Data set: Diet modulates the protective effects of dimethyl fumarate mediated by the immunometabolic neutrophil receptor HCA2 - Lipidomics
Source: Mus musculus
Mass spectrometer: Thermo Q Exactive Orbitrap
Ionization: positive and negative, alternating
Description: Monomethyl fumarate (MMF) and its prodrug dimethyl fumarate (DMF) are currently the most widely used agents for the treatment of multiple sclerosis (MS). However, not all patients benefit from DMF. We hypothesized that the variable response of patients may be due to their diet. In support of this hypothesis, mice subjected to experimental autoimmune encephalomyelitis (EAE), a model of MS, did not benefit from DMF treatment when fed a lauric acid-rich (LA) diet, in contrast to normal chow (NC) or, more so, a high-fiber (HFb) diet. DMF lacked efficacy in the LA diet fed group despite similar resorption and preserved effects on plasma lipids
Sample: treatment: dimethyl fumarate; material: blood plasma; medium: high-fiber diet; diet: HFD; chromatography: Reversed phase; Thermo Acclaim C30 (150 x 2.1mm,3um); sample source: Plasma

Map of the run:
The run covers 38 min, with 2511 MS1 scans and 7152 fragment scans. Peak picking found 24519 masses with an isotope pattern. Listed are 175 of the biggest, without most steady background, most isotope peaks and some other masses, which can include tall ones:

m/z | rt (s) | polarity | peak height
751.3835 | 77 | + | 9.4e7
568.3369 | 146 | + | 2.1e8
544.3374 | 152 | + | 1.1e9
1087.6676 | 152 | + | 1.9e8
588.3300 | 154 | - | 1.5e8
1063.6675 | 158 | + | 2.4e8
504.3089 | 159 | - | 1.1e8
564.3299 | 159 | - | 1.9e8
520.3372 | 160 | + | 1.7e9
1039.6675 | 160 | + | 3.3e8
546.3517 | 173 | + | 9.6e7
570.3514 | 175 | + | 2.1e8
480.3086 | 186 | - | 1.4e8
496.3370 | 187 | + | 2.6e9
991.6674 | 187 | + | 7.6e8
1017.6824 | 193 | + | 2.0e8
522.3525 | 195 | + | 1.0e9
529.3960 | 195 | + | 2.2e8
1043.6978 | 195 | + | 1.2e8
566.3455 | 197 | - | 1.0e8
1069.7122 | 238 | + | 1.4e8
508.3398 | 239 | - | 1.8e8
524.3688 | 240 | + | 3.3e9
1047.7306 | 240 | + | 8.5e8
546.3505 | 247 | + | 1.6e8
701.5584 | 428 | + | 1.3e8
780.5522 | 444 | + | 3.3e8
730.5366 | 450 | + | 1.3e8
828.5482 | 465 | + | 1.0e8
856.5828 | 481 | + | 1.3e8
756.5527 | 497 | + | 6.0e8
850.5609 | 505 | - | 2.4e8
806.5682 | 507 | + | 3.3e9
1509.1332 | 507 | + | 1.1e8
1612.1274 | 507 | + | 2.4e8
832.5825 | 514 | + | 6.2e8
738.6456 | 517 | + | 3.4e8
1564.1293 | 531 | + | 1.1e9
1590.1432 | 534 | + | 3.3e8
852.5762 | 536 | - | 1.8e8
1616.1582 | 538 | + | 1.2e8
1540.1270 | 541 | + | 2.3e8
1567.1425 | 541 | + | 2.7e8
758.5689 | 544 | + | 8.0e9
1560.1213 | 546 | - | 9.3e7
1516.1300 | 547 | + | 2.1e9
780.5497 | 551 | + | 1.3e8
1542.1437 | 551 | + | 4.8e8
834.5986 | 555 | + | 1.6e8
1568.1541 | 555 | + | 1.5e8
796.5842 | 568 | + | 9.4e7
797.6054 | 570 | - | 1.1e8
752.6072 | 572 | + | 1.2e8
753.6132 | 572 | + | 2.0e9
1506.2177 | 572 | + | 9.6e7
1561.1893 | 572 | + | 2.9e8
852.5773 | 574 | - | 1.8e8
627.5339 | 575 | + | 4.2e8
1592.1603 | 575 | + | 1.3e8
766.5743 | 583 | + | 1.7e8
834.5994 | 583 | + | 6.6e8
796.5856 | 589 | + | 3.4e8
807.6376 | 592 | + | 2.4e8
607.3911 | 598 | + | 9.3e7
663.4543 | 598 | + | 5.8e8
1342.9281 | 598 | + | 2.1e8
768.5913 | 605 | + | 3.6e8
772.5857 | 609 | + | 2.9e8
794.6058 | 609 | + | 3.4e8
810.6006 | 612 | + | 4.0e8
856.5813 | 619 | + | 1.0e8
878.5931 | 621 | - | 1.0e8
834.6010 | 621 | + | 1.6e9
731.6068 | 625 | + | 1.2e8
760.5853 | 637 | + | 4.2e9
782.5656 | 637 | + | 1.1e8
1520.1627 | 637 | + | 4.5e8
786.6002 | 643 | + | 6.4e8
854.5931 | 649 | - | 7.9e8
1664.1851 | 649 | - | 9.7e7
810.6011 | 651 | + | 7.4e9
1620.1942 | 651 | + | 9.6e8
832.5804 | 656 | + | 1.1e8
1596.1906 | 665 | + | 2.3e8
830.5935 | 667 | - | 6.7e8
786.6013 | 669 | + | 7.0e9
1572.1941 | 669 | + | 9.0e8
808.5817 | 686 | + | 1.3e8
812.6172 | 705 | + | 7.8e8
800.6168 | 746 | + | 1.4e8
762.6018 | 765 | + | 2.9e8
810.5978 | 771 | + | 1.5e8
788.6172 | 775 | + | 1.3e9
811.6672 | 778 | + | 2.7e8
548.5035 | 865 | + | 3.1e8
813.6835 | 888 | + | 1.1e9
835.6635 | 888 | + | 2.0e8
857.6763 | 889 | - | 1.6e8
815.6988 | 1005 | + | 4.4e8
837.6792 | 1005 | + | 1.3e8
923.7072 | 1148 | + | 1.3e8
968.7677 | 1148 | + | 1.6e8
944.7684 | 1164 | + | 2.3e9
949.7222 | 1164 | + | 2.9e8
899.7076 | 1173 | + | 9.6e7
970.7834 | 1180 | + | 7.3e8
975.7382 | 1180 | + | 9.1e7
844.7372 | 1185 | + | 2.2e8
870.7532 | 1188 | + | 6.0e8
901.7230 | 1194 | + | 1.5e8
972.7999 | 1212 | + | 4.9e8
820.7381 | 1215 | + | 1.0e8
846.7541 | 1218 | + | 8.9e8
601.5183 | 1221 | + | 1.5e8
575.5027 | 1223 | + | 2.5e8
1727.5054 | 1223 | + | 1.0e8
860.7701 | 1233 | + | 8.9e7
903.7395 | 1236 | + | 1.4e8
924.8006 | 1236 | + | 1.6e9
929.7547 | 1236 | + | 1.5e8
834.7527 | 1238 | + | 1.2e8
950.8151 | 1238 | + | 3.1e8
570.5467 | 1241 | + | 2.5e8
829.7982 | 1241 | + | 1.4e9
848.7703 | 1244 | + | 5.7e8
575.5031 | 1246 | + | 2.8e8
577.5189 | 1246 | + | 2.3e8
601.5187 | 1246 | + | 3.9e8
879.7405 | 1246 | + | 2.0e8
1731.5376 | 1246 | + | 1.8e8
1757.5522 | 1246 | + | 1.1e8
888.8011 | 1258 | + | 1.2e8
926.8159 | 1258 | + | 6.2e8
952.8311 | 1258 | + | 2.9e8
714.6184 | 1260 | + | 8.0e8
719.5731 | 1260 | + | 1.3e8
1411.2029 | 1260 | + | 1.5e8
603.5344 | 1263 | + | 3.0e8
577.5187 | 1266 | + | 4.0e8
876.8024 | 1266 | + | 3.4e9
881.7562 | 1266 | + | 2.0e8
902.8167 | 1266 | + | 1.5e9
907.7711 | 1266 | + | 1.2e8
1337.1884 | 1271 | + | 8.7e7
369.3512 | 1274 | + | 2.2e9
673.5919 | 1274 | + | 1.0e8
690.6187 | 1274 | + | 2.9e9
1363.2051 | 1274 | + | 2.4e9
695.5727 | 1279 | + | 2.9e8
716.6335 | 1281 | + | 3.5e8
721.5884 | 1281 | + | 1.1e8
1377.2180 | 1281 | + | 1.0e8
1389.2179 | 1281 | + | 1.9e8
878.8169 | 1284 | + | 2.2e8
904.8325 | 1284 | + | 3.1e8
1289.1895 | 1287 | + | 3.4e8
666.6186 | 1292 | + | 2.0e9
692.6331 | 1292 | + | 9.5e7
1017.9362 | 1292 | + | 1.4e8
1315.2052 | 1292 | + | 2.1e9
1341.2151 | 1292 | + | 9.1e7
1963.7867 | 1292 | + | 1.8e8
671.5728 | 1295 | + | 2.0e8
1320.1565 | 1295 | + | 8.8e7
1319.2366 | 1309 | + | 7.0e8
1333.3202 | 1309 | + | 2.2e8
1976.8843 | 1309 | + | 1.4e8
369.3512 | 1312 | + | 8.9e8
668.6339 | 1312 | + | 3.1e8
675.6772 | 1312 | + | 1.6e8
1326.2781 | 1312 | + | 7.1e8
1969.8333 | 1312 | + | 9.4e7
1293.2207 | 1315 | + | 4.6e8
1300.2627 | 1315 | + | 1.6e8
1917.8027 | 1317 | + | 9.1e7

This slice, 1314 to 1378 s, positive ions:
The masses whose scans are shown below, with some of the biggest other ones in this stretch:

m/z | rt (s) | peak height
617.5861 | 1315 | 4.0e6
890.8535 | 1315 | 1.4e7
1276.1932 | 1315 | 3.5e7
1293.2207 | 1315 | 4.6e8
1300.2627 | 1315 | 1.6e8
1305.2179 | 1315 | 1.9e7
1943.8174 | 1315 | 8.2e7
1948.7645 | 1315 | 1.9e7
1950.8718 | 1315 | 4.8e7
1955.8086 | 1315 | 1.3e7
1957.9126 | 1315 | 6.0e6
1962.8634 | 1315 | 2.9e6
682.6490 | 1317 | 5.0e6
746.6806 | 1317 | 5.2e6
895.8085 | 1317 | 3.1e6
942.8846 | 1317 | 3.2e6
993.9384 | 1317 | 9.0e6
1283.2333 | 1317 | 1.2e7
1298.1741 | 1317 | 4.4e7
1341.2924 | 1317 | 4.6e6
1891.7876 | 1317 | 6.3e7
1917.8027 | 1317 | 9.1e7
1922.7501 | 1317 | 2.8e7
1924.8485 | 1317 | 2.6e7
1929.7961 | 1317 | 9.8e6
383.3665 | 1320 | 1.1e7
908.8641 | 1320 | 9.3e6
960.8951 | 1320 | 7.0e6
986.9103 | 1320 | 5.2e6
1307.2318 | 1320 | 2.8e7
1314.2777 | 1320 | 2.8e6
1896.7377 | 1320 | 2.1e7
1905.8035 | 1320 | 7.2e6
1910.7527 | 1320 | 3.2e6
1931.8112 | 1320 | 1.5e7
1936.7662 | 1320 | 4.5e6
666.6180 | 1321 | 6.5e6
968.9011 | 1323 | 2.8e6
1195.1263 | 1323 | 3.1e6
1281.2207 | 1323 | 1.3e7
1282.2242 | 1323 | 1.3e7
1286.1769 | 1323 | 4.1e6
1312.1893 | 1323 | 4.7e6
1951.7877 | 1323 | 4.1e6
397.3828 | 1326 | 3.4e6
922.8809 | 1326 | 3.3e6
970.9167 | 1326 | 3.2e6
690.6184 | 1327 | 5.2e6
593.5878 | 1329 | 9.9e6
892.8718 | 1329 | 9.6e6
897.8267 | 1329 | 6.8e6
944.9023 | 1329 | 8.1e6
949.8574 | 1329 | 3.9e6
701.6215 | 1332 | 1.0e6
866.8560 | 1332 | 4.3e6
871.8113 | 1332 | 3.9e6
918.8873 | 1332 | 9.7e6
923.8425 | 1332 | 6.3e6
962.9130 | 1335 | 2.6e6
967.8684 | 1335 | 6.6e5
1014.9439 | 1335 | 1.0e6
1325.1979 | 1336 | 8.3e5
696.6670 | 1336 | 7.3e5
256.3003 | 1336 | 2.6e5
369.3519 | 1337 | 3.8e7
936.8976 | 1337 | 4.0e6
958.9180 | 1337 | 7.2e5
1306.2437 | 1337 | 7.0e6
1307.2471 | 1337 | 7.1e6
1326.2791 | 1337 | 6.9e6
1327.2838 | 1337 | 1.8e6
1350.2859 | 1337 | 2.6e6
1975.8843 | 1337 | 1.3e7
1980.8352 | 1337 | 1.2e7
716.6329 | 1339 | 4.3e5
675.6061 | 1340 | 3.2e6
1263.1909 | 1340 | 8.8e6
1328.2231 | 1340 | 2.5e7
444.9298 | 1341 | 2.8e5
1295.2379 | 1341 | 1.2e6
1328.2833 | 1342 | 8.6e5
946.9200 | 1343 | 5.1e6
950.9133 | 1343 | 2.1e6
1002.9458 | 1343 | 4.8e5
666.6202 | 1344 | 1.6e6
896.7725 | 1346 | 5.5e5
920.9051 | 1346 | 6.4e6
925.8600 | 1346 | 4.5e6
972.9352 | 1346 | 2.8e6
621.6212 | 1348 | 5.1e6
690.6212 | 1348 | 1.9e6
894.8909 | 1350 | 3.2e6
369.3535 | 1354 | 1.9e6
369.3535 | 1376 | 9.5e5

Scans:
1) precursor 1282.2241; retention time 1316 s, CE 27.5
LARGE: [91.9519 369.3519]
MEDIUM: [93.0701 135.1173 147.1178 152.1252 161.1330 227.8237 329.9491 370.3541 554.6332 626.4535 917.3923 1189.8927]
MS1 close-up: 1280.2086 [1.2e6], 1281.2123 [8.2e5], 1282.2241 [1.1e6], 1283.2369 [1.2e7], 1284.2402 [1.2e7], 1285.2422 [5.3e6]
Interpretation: Fragments with one fitting formula: 161.1330 C12H17+, 147.1178 C11H15+, 135.1173 C10H15+, 93.0701 C7H9+.

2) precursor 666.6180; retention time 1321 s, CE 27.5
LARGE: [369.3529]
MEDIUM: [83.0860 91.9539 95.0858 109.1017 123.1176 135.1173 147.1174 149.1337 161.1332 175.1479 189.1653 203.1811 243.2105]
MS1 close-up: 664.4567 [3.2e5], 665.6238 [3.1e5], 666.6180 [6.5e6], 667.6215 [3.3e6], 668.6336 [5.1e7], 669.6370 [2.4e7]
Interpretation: Level 3: CE 18:2 | C45H76O2 | [M+NH4]+.
Annotated peaks:
  83.0860 = C6H11+
  95.0858 = C7H11+
  109.1017 = C8H13+
  123.1176 = C9H15+
  135.1173 = C10H15+
  147.1174 = C11H15+
  149.1337 = C11H17+
  161.1332 = C12H17+
  175.1479 = C13H19+
  189.1653 = C14H21+
  203.1811 = C15H23+
  243.2105 = C18H27+
  369.3529 = C27H45+

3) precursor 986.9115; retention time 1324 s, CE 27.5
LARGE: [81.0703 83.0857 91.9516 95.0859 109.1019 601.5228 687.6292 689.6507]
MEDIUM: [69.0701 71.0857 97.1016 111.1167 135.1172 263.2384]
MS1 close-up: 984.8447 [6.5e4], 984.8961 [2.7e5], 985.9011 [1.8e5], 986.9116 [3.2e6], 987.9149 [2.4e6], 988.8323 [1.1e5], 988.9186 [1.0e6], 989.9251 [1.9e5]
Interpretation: Level 3: TG 60:3 | C63H116O6 | [M+NH4]+.
Annotated peaks:
  69.0701 = C5H9+
  71.0857 = C5H11+
  81.0703 = C6H9+
  83.0857 = C6H11+
  95.0859 = C7H11+
  97.1016 = C7H13+
  109.1019 = C8H13+
  111.1167 = C8H15+
  135.1172 = C10H15+
  263.2384 = C18H31O+
  601.5228 = C39H69O4+
  687.6292 = C45H83O4+
  689.6507 = C45H85O4+

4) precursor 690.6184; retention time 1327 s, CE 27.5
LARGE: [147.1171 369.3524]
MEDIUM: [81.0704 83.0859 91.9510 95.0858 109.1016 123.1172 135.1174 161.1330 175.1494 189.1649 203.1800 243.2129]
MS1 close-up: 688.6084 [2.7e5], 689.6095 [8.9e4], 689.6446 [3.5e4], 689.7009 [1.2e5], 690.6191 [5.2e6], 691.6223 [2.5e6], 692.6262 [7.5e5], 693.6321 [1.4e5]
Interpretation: cholesteryl ester; CE 20:4; C47H76O2; [M+NH4]+.
Annotated peaks:
  81.0704 = C6H9+
  83.0859 = C6H11+
  95.0858 = C7H11+
  109.1016 = C8H13+
  123.1172 = C9H15+
  135.1174 = C10H15+
  147.1171 = C11H15+
  161.1330 = C12H17+
  175.1494 = C13H19+
  189.1649 = C14H21+
  203.1800 = C15H23+
  243.2129 = C18H27+
  369.3524 = C27H45+

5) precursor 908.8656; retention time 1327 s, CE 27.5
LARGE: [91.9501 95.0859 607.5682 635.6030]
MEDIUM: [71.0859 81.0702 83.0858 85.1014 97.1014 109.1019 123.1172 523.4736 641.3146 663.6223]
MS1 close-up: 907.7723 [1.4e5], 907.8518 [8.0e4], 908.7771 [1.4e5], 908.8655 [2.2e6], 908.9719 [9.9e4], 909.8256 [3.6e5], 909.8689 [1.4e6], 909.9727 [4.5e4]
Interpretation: [M+NH4]+ of TG 54:0, C57H110O6 (rule-based lipid annotation).
Annotated peaks:
  71.0859 = C5H11+
  81.0702 = C6H9+
  83.0858 = C6H11+
  85.1014 = C6H13+
  95.0859 = C7H11+
  97.1014 = C7H13+
  109.1019 = C8H13+
  123.1172 = C9H15+
  523.4736 = C33H63O4+
  607.5682 = C39H75O4+
  635.6030 = C41H79O4+

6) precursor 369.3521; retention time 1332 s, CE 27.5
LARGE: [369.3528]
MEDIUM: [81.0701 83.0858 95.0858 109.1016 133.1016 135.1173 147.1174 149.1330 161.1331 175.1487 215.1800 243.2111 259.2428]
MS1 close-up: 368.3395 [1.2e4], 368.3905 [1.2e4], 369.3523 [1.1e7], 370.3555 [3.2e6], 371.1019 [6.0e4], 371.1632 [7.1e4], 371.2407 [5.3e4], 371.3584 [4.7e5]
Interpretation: Ion formula C27H45+; adduct and structure open. Estimated probability 1.00. Likely class: Steroids and steroid derivatives.
Annotated peaks:
  81.0701 = C6H9+
  83.0858 = C6H11+
  95.0858 = C7H11+
  109.1016 = C8H13+
  133.1016 = C10H13+
  135.1173 = C10H15+
  147.1174 = C11H15+
  149.1330 = C11H17+
  161.1331 = C12H17+
  175.1487 = C13H19+
  215.1800 = C16H23+
  243.2111 = C18H27+
  259.2428 = C19H31+
  369.3528 = C27H45+ precursor

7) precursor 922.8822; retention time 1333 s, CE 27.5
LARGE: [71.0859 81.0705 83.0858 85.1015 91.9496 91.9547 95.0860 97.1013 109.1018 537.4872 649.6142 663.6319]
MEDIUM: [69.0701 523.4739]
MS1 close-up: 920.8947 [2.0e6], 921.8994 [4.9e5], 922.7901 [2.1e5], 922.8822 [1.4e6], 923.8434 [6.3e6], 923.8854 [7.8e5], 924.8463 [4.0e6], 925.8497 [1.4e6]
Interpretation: [M+NH4]+ of TG 55:0, C58H112O6 (rule-based lipid annotation).
Annotated peaks:
  69.0701 = C5H9+
  71.0859 = C5H11+
  81.0705 = C6H9+
  83.0858 = C6H11+
  85.1015 = C6H13+
  95.0860 = C7H11+
  97.1013 = C7H13+
  109.1018 = C8H13+
  523.4739 = C33H63O4+
  537.4872 = C34H65O4+
  649.6142 = C42H81O4+
  663.6319 = C43H83O4+

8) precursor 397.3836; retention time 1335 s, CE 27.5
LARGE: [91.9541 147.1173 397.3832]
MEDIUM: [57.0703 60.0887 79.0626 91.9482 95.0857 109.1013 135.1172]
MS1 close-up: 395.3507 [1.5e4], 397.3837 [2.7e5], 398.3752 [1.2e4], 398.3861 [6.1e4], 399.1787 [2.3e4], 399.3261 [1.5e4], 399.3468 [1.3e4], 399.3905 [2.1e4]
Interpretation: Best ion formula, uncertain: C29H49+. Estimated probability 0.59.
Annotated peaks:
  57.0703 = C4H9+
  95.0857 = C7H11+
  109.1013 = C8H13+
  135.1172 = C10H15+
  147.1173 = C11H15+
  397.3832 = C29H49+ precursor

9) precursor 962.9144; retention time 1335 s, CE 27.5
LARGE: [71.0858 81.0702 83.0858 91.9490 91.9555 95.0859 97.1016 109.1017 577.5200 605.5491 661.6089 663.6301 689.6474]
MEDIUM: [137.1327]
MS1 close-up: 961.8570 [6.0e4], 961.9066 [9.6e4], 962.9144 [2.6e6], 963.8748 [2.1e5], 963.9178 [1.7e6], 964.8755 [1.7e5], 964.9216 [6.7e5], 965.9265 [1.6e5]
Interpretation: [M+NH4]+ of TG 58:1, C61H116O6 (rule-based lipid annotation).
Annotated peaks:
  71.0858 = C5H11+
  81.0702 = C6H9+
  83.0858 = C6H11+
  95.0859 = C7H11+
  97.1016 = C7H13+
  109.1017 = C8H13+
  137.1327 = C10H17+
  577.5200 = C37H69O4+
  605.5491 = C39H73O4+
  663.6301 = C43H83O4+
  689.6474 = C45H85O4+

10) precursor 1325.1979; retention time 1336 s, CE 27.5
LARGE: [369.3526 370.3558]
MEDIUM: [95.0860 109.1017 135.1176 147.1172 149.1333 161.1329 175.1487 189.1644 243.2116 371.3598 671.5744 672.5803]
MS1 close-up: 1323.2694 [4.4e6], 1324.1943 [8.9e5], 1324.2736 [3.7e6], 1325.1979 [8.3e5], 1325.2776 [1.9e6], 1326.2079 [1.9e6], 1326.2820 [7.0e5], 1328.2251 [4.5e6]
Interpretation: Fragments with one fitting formula: 161.1329 C12H17+, 149.1333 C11H17+, 147.1172 C11H15+, 135.1176 C10H15+, 109.1017 C8H13+, 95.0860 C7H11+. The spectrum may be mixed.

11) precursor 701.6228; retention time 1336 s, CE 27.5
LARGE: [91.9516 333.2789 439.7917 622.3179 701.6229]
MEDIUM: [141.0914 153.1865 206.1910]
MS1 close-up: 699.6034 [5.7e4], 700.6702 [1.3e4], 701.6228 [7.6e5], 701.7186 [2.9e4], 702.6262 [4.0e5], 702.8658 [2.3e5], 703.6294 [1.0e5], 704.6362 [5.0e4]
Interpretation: Ion formula C47H82NaO2+; adduct and structure open. Another ion of the same compound would help confirm this. Some main peaks are unassigned, so the spectrum may be mixed.

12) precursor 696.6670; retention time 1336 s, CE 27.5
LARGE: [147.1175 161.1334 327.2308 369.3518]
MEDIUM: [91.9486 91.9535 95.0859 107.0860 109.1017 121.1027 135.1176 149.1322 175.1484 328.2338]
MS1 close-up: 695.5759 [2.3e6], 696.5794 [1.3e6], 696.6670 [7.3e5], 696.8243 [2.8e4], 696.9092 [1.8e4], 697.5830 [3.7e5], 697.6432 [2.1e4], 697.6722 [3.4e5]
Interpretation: C47H86NO2+; most likely C47H82O2 as [M+NH4]+. No structure assigned. Estimated probability 0.90. Likely class: Steroids and steroid derivatives. The spectrum may be mixed.
Annotated peaks:
  95.0859 = C7H11+
  107.0860 = C8H11+
  109.1017 = C8H13+
  121.1027 = C9H13+
  135.1176 = C10H15+
  147.1175 = C11H15+
  149.1322 = C11H17+
  161.1334 = C12H17+
  175.1484 = C13H19+
  327.2308 = C22H31O2+
  369.3518 = C27H45+

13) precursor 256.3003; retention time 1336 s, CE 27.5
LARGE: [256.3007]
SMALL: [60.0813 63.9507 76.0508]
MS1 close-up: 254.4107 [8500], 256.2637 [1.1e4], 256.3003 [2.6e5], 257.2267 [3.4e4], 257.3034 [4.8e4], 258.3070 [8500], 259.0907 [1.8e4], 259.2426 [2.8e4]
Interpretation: Ion formula C17H38N+; adduct and structure open. Estimated probability 1.00. Likely class: Organonitrogen compounds.
Annotated peaks:
  60.0813 = C3H10N+
  256.3007 = C17H38N+ precursor

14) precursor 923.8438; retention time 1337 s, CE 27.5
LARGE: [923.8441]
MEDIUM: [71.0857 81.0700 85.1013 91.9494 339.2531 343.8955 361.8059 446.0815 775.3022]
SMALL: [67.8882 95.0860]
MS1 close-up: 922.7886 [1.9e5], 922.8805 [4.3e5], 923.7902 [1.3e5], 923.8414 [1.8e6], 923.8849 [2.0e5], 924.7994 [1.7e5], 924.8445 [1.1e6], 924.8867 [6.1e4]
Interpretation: Best ion formula, uncertain: C59H112NaO5+. Another ion of the same compound would help confirm this.

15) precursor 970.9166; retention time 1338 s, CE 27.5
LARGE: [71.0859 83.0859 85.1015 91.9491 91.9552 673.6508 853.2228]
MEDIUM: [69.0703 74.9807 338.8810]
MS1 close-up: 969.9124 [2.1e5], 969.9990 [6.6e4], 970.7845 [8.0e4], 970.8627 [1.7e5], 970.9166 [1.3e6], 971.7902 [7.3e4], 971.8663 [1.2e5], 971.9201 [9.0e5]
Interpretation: Best ion formula, uncertain: C63H120NO5+.
Annotated peaks:
  69.0703 = C5H9+
  71.0859 = C5H11+
  83.0859 = C6H11+
  85.1015 = C6H13+
  673.6508 = C45H85O3+

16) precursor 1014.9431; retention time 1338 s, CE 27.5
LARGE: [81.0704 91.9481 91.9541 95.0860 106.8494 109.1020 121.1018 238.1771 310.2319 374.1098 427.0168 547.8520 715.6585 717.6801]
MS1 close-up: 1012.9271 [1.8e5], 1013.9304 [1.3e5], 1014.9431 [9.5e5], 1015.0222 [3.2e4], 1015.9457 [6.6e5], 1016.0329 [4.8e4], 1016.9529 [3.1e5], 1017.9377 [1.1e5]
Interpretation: Best ion formula, uncertain: C65H124NO6+. Estimated probability 0.78. Likely class: Glycerolipids.
Annotated peaks:
  81.0704 = C6H9+
  95.0860 = C7H11+
  109.1020 = C8H13+
  121.1018 = C9H13+
  715.6585 = C47H87O4+
  717.6801 = C47H89O4+

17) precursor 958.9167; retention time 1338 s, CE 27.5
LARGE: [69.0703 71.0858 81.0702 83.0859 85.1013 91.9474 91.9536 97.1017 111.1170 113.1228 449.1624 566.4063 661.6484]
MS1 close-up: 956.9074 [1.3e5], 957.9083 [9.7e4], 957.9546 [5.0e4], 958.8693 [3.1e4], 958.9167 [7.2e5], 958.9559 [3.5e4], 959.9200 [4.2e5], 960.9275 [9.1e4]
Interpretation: Best ion formula, uncertain: C62H120NO5+. Another ion of the same compound would help confirm this. Estimated probability 0.76.
Annotated peaks:
  69.0703 = C5H9+
  71.0858 = C5H11+
  81.0702 = C6H9+
  83.0859 = C6H11+
  85.1013 = C6H13+
  97.1017 = C7H13+
  111.1170 = C8H15+
  661.6484 = C44H85O3+

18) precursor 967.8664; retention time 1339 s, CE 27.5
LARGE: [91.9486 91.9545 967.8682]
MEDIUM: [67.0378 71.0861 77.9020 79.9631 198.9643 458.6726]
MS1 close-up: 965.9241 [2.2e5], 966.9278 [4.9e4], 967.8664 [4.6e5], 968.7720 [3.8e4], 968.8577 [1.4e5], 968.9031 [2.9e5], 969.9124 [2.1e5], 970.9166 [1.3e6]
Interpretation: Comes out with scan 9, and the two masses fit one molecule, C61H116O6, as [M+NH4]+ there and [M+Na]+ here. That would make the ion C61H116NaO6+.

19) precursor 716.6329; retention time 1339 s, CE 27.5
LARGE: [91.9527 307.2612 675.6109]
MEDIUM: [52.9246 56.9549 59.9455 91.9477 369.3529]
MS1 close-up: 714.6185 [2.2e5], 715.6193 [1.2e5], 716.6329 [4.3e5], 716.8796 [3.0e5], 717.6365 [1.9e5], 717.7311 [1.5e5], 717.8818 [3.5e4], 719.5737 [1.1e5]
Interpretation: Best ion formula, uncertain: C49H82NO2+. Some main peaks are unassigned, so the spectrum may be mixed.

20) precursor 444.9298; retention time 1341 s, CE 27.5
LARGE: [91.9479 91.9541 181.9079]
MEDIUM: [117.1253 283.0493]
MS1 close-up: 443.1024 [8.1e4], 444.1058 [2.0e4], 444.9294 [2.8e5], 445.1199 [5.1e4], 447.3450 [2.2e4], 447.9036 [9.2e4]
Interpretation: Reads as inorganic or metal-containing ion. Estimated probability 0.65.

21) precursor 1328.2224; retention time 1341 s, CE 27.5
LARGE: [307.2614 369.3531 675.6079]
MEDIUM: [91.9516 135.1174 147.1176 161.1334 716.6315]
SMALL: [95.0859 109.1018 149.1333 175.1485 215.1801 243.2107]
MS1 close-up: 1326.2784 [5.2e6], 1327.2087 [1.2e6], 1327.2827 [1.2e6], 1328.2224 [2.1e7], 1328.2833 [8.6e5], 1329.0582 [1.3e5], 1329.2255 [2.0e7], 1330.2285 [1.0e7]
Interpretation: Best ion formula, uncertain: C90H160NaO4+. Some main peaks are unassigned, so the spectrum may be mixed.

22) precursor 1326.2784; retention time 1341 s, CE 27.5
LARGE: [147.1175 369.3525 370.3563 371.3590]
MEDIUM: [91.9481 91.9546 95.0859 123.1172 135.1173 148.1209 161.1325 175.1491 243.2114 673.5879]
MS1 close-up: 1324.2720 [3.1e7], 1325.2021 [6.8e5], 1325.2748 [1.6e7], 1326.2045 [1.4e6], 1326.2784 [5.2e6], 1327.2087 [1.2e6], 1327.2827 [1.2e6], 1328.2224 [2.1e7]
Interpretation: Fragments with one fitting formula: 147.1175 C11H15+, 135.1173 C10H15+, 123.1172 C9H15+, 95.0859 C7H11+.

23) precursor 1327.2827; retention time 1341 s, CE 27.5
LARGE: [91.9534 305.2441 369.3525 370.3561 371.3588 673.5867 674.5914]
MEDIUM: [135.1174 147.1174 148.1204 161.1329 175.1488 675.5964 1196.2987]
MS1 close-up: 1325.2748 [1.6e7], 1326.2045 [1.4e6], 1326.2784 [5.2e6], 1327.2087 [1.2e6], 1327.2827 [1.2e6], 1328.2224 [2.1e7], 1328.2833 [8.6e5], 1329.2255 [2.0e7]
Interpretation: Fragments with one fitting formula: 161.1329 C12H17+, 147.1174 C11H15+, 135.1174 C10H15+.

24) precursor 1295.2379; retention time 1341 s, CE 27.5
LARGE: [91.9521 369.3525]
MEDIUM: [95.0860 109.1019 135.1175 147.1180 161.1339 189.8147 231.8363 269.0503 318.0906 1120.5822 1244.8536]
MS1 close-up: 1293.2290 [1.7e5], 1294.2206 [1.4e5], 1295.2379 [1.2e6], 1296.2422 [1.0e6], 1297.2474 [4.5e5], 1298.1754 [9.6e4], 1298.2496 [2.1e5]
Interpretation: [2M+NH4]+ of C44H78O2; probably CCCCCCCCCCCCCCCCC(=O)OC1CCC2(C)C(=CCC3C2CCC2(C)C(C(C)CCCC(C)C)CCC32)C1 or a near isomer. Another ion of the same compound would help confirm this. Estimated probability 0.85.
Annotated peaks:
  95.0860 = C7H11+
  109.1019 = C8H13+
  135.1175 = C10H15+
  147.1180 = C11H15+
  161.1339 = C12H17+
  369.3525 = C27H45+

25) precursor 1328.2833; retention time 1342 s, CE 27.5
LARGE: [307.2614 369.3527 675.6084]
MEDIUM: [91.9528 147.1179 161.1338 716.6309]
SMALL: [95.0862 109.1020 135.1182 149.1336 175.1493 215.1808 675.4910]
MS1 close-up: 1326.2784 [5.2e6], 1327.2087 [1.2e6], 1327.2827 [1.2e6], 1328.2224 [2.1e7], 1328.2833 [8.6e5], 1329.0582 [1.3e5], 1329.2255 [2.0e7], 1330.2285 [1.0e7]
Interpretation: Fragments with one fitting formula: 161.1338 C12H17+, 147.1179 C11H15+. The spectrum may be mixed.

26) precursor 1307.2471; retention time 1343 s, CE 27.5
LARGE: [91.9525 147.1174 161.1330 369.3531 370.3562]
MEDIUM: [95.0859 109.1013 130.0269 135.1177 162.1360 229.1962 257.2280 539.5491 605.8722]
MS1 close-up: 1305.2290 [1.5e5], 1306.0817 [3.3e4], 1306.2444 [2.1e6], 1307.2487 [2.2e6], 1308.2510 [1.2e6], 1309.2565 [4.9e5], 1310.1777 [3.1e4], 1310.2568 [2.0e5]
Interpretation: Fragments with one fitting formula: 161.1330 C12H17+, 147.1174 C11H15+, 135.1177 C10H15+, 109.1013 C8H13+, 95.0859 C7H11+.

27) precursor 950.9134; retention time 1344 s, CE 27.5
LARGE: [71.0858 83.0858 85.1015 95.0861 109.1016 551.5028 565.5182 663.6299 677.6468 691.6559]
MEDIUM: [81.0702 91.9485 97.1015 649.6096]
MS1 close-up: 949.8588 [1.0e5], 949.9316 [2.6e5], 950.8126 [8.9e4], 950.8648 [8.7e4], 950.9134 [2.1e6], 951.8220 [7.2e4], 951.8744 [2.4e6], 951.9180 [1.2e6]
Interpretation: [M+NH4]+ of TG 57:0, C60H116O6 (rule-based lipid annotation). Sum composition; the individual chains are not resolved.
Annotated peaks:
  71.0858 = C5H11+
  81.0702 = C6H9+
  83.0858 = C6H11+
  85.1015 = C6H13+
  95.0861 = C7H11+
  97.1015 = C7H13+
  109.1016 = C8H13+
  551.5028 = C35H67O4+
  565.5182 = C36H69O4+
  663.6299 = C43H83O4+
  677.6468 = C44H85O4+

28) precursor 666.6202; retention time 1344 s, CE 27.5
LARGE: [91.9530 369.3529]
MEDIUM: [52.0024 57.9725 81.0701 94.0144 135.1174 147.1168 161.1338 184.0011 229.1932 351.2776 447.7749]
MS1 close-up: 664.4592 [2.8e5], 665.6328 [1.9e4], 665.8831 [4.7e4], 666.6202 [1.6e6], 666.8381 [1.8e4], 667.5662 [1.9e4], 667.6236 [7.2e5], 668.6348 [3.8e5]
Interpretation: cholesteryl ester; CE 18:2; C45H76O2; [M+NH4]+.
Annotated peaks:
  81.0701 = C6H9+
  135.1174 = C10H15+
  147.1168 = C11H15+
  161.1338 = C12H17+
  369.3529 = C27H45+

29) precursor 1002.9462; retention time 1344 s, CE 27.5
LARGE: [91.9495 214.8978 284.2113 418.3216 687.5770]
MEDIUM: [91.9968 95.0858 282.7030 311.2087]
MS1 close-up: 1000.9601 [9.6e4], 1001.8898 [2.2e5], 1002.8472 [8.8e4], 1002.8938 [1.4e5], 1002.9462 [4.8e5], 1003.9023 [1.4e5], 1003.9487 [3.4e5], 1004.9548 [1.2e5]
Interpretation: Ion formula C64H124NO6+; adduct and structure open. A better scan would help confirm this.

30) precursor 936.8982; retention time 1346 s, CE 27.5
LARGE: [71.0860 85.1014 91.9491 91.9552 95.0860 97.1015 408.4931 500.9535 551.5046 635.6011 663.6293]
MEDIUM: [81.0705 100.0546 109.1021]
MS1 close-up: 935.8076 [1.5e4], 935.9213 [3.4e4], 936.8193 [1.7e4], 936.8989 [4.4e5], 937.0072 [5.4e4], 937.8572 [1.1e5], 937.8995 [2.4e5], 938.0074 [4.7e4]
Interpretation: Level 3: TG 56:0 | C59H114O6 | [M+NH4]+.
Annotated peaks:
  71.0860 = C5H11+
  81.0705 = C6H9+
  85.1014 = C6H13+
  95.0860 = C7H11+
  97.1015 = C7H13+
  109.1021 = C8H13+
  551.5046 = C35H67O4+
  635.6011 = C41H79O4+
  663.6293 = C43H83O4+

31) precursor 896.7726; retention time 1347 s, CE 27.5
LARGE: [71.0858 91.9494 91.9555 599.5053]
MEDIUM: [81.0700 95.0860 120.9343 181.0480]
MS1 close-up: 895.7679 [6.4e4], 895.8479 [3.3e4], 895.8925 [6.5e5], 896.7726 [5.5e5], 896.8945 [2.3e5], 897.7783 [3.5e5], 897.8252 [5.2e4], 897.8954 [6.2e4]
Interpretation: Level 3: TG 54:6 | C57H98O6 | [M+NH4]+.
Annotated peaks:
  71.0858 = C5H11+
  81.0700 = C6H9+
  95.0860 = C7H11+
  599.5053 = C39H67O4+

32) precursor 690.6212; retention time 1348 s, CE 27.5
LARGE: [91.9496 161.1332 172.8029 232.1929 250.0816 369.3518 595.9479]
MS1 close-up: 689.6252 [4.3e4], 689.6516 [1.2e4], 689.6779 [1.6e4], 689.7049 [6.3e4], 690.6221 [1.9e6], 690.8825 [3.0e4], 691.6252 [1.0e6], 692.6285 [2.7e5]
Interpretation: Lipid: CE 20:4 (C47H76O2, [M+NH4]+).
Annotated peaks:
  161.1332 = C12H17+
  369.3518 = C27H45+

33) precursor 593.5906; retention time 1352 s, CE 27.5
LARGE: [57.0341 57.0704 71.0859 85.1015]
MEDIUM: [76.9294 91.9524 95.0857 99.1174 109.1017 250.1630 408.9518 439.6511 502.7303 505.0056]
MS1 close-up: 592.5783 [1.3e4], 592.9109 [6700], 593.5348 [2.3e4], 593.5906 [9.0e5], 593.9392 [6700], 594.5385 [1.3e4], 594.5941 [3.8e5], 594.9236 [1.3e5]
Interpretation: Formula candidates: C39H77O3+, score 0.31. Fragments with one fitting formula: 109.1017 C8H13+, 99.1174 C7H15+, 95.0857 C7H11+, 85.1015 C6H13+, 71.0859 C5H11+, 57.0704 C4H9+, 57.0341 C3H5O+.

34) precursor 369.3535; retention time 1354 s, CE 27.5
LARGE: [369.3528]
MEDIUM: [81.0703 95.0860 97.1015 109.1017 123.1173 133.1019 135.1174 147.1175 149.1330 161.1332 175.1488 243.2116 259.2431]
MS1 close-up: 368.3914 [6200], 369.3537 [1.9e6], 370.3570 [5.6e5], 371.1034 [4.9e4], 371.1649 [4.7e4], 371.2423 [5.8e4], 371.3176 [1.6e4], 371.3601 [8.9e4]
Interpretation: Ion formula C27H45+; adduct and structure open. Estimated probability 1.00. Likely class: Steroids and steroid derivatives.
Annotated peaks:
  81.0703 = C6H9+
  95.0860 = C7H11+
  97.1015 = C7H13+
  109.1017 = C8H13+
  123.1173 = C9H15+
  133.1019 = C10H13+
  135.1174 = C10H15+
  147.1175 = C11H15+
  149.1330 = C11H17+
  161.1332 = C12H17+
  175.1488 = C13H19+
  243.2116 = C18H27+
  259.2431 = C19H31+
  369.3528 = C27H45+ precursor

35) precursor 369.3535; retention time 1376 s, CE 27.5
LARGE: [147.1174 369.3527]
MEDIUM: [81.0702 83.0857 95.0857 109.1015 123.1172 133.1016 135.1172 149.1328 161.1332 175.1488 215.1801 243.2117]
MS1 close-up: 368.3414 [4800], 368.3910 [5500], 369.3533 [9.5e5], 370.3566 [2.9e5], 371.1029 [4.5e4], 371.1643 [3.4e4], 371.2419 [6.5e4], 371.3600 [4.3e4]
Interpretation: Ion formula C27H45+; adduct and structure open. Estimated probability 1.00. Likely class: Steroids and steroid derivatives.
Annotated peaks:
  81.0702 = C6H9+
  83.0857 = C6H11+
  95.0857 = C7H11+
  109.1015 = C8H13+
  123.1172 = C9H15+
  133.1016 = C10H13+
  135.1172 = C10H15+
  147.1174 = C11H15+
  149.1328 = C11H17+
  161.1332 = C12H17+
  175.1488 = C13H19+
  215.1801 = C16H23+
  243.2117 = C18H27+
  369.3527 = C27H45+ precursor

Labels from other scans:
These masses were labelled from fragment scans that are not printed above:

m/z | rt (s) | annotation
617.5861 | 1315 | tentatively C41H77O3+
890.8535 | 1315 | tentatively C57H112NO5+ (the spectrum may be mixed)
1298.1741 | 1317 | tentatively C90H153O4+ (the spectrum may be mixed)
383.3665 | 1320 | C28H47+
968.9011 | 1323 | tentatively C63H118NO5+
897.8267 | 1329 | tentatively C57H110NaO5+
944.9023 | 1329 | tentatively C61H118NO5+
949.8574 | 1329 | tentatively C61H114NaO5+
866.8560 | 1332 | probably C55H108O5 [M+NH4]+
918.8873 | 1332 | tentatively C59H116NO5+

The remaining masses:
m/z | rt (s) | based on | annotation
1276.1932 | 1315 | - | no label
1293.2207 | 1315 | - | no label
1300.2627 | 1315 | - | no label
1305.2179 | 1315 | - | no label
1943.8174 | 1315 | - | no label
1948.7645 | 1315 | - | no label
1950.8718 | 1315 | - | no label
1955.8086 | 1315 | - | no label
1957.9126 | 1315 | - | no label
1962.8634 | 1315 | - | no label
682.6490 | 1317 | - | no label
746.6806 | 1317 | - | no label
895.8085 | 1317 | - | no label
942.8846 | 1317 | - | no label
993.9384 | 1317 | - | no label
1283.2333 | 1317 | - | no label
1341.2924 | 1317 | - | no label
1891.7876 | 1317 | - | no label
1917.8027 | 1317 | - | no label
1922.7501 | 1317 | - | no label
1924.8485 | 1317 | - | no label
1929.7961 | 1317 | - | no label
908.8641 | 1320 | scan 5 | TG 54:0, C57H110O6 [M+NH4]+
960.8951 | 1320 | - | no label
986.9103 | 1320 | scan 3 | TG 60:3, C63H116O6 [M+NH4]+
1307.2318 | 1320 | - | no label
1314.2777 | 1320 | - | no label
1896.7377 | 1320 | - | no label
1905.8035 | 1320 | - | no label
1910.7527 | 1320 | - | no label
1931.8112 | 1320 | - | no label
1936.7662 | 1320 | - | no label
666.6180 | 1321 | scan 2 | CE 18:2, C45H76O2 [M+NH4]+
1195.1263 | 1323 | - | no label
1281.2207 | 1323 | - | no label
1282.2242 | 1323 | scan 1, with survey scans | probably an isotope peak of 1281.2207
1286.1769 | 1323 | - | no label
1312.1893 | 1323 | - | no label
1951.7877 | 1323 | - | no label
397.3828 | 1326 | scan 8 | tentatively C29H49+
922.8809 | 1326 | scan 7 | TG 55:0, C58H112O6 [M+NH4]+
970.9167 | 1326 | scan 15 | tentatively C63H120NO5+
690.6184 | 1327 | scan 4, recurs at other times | CE 20:4, C47H76O2 [M+NH4]+ (perhaps background, or a peak's tail)
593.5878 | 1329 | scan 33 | no label
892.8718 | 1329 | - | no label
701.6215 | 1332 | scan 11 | probably C47H82NaO2+ (the spectrum may be mixed)
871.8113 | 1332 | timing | probably [M+Na]+ of the molecule that gives 866.8560 (C55H108O5)
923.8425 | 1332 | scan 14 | tentatively C59H112NaO5+
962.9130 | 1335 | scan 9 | TG 58:1, C61H116O6 [M+NH4]+
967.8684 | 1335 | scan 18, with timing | probably [M+Na]+ of the molecule that gives 962.9130 (TG 58:1)
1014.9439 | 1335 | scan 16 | tentatively C65H124NO6+
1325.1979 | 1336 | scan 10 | no label
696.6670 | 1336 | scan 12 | probably C47H82O2 [M+NH4]+ (the spectrum may be mixed)
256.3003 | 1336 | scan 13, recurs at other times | C17H38N+ (perhaps background, or a peak's tail)
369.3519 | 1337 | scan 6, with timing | C27H45+, probably an in-source fragment of the molecule that gives 1328.2231 (tentatively C90H160NaO4+)
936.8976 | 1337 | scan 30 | TG 56:0, C59H114O6 [M+NH4]+
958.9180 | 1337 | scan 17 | tentatively C62H120NO5+
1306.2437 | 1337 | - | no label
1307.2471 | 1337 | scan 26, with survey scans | probably an isotope peak of 1306.2437
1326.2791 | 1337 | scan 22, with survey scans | probably an isotope peak of 1323.2700
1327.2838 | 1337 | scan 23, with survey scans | probably an isotope peak of 1323.2700
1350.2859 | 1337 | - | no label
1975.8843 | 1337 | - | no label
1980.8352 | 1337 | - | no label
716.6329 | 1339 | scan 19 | tentatively C49H82NO2+ (the spectrum may be mixed)
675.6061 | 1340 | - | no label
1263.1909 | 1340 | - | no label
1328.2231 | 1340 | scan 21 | tentatively C90H160NaO4+ (the spectrum may be mixed)
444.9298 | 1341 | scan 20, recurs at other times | probably an inorganic or metal-containing ion (perhaps background, or a peak's tail)
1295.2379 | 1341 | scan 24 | likely CCCCCCCCCCCCCCCCC(=O)OC1CCC2(C)C(=CCC3C2CCC2(C)C(C(C)CCCC(C)C)CCC32)C1 or an isomer, C44H78O2 [2M+NH4]+, often an added standard
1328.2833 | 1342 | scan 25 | no label
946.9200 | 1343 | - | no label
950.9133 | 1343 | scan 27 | TG 57:0, C60H116O6 [M+NH4]+
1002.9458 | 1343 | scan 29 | probably C64H124NO6+
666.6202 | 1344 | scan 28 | CE 18:2, C45H76O2 [M+NH4]+
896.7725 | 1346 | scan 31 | TG 54:6, C57H98O6 [M+NH4]+
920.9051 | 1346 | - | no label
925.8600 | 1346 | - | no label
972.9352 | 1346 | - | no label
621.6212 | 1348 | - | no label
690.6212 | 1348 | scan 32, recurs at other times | CE 20:4, C47H76O2 [M+NH4]+ (perhaps background, or a peak's tail)
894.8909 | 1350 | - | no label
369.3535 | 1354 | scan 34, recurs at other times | C27H45+ (perhaps background, or a peak's tail)
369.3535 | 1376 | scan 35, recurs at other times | C27H45+ (perhaps background, or a peak's tail)

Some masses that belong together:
- At 1332 s, 2 masses probably come from one molecule, C55H108O5: 866.8560 [M+NH4]+ and 871.8113 [M+Na]+.
- At 1335 s, 2 masses probably come from one molecule, TG 58:1 (C61H116O6): 962.9130 [M+NH4]+ and 967.8684 [M+Na]+.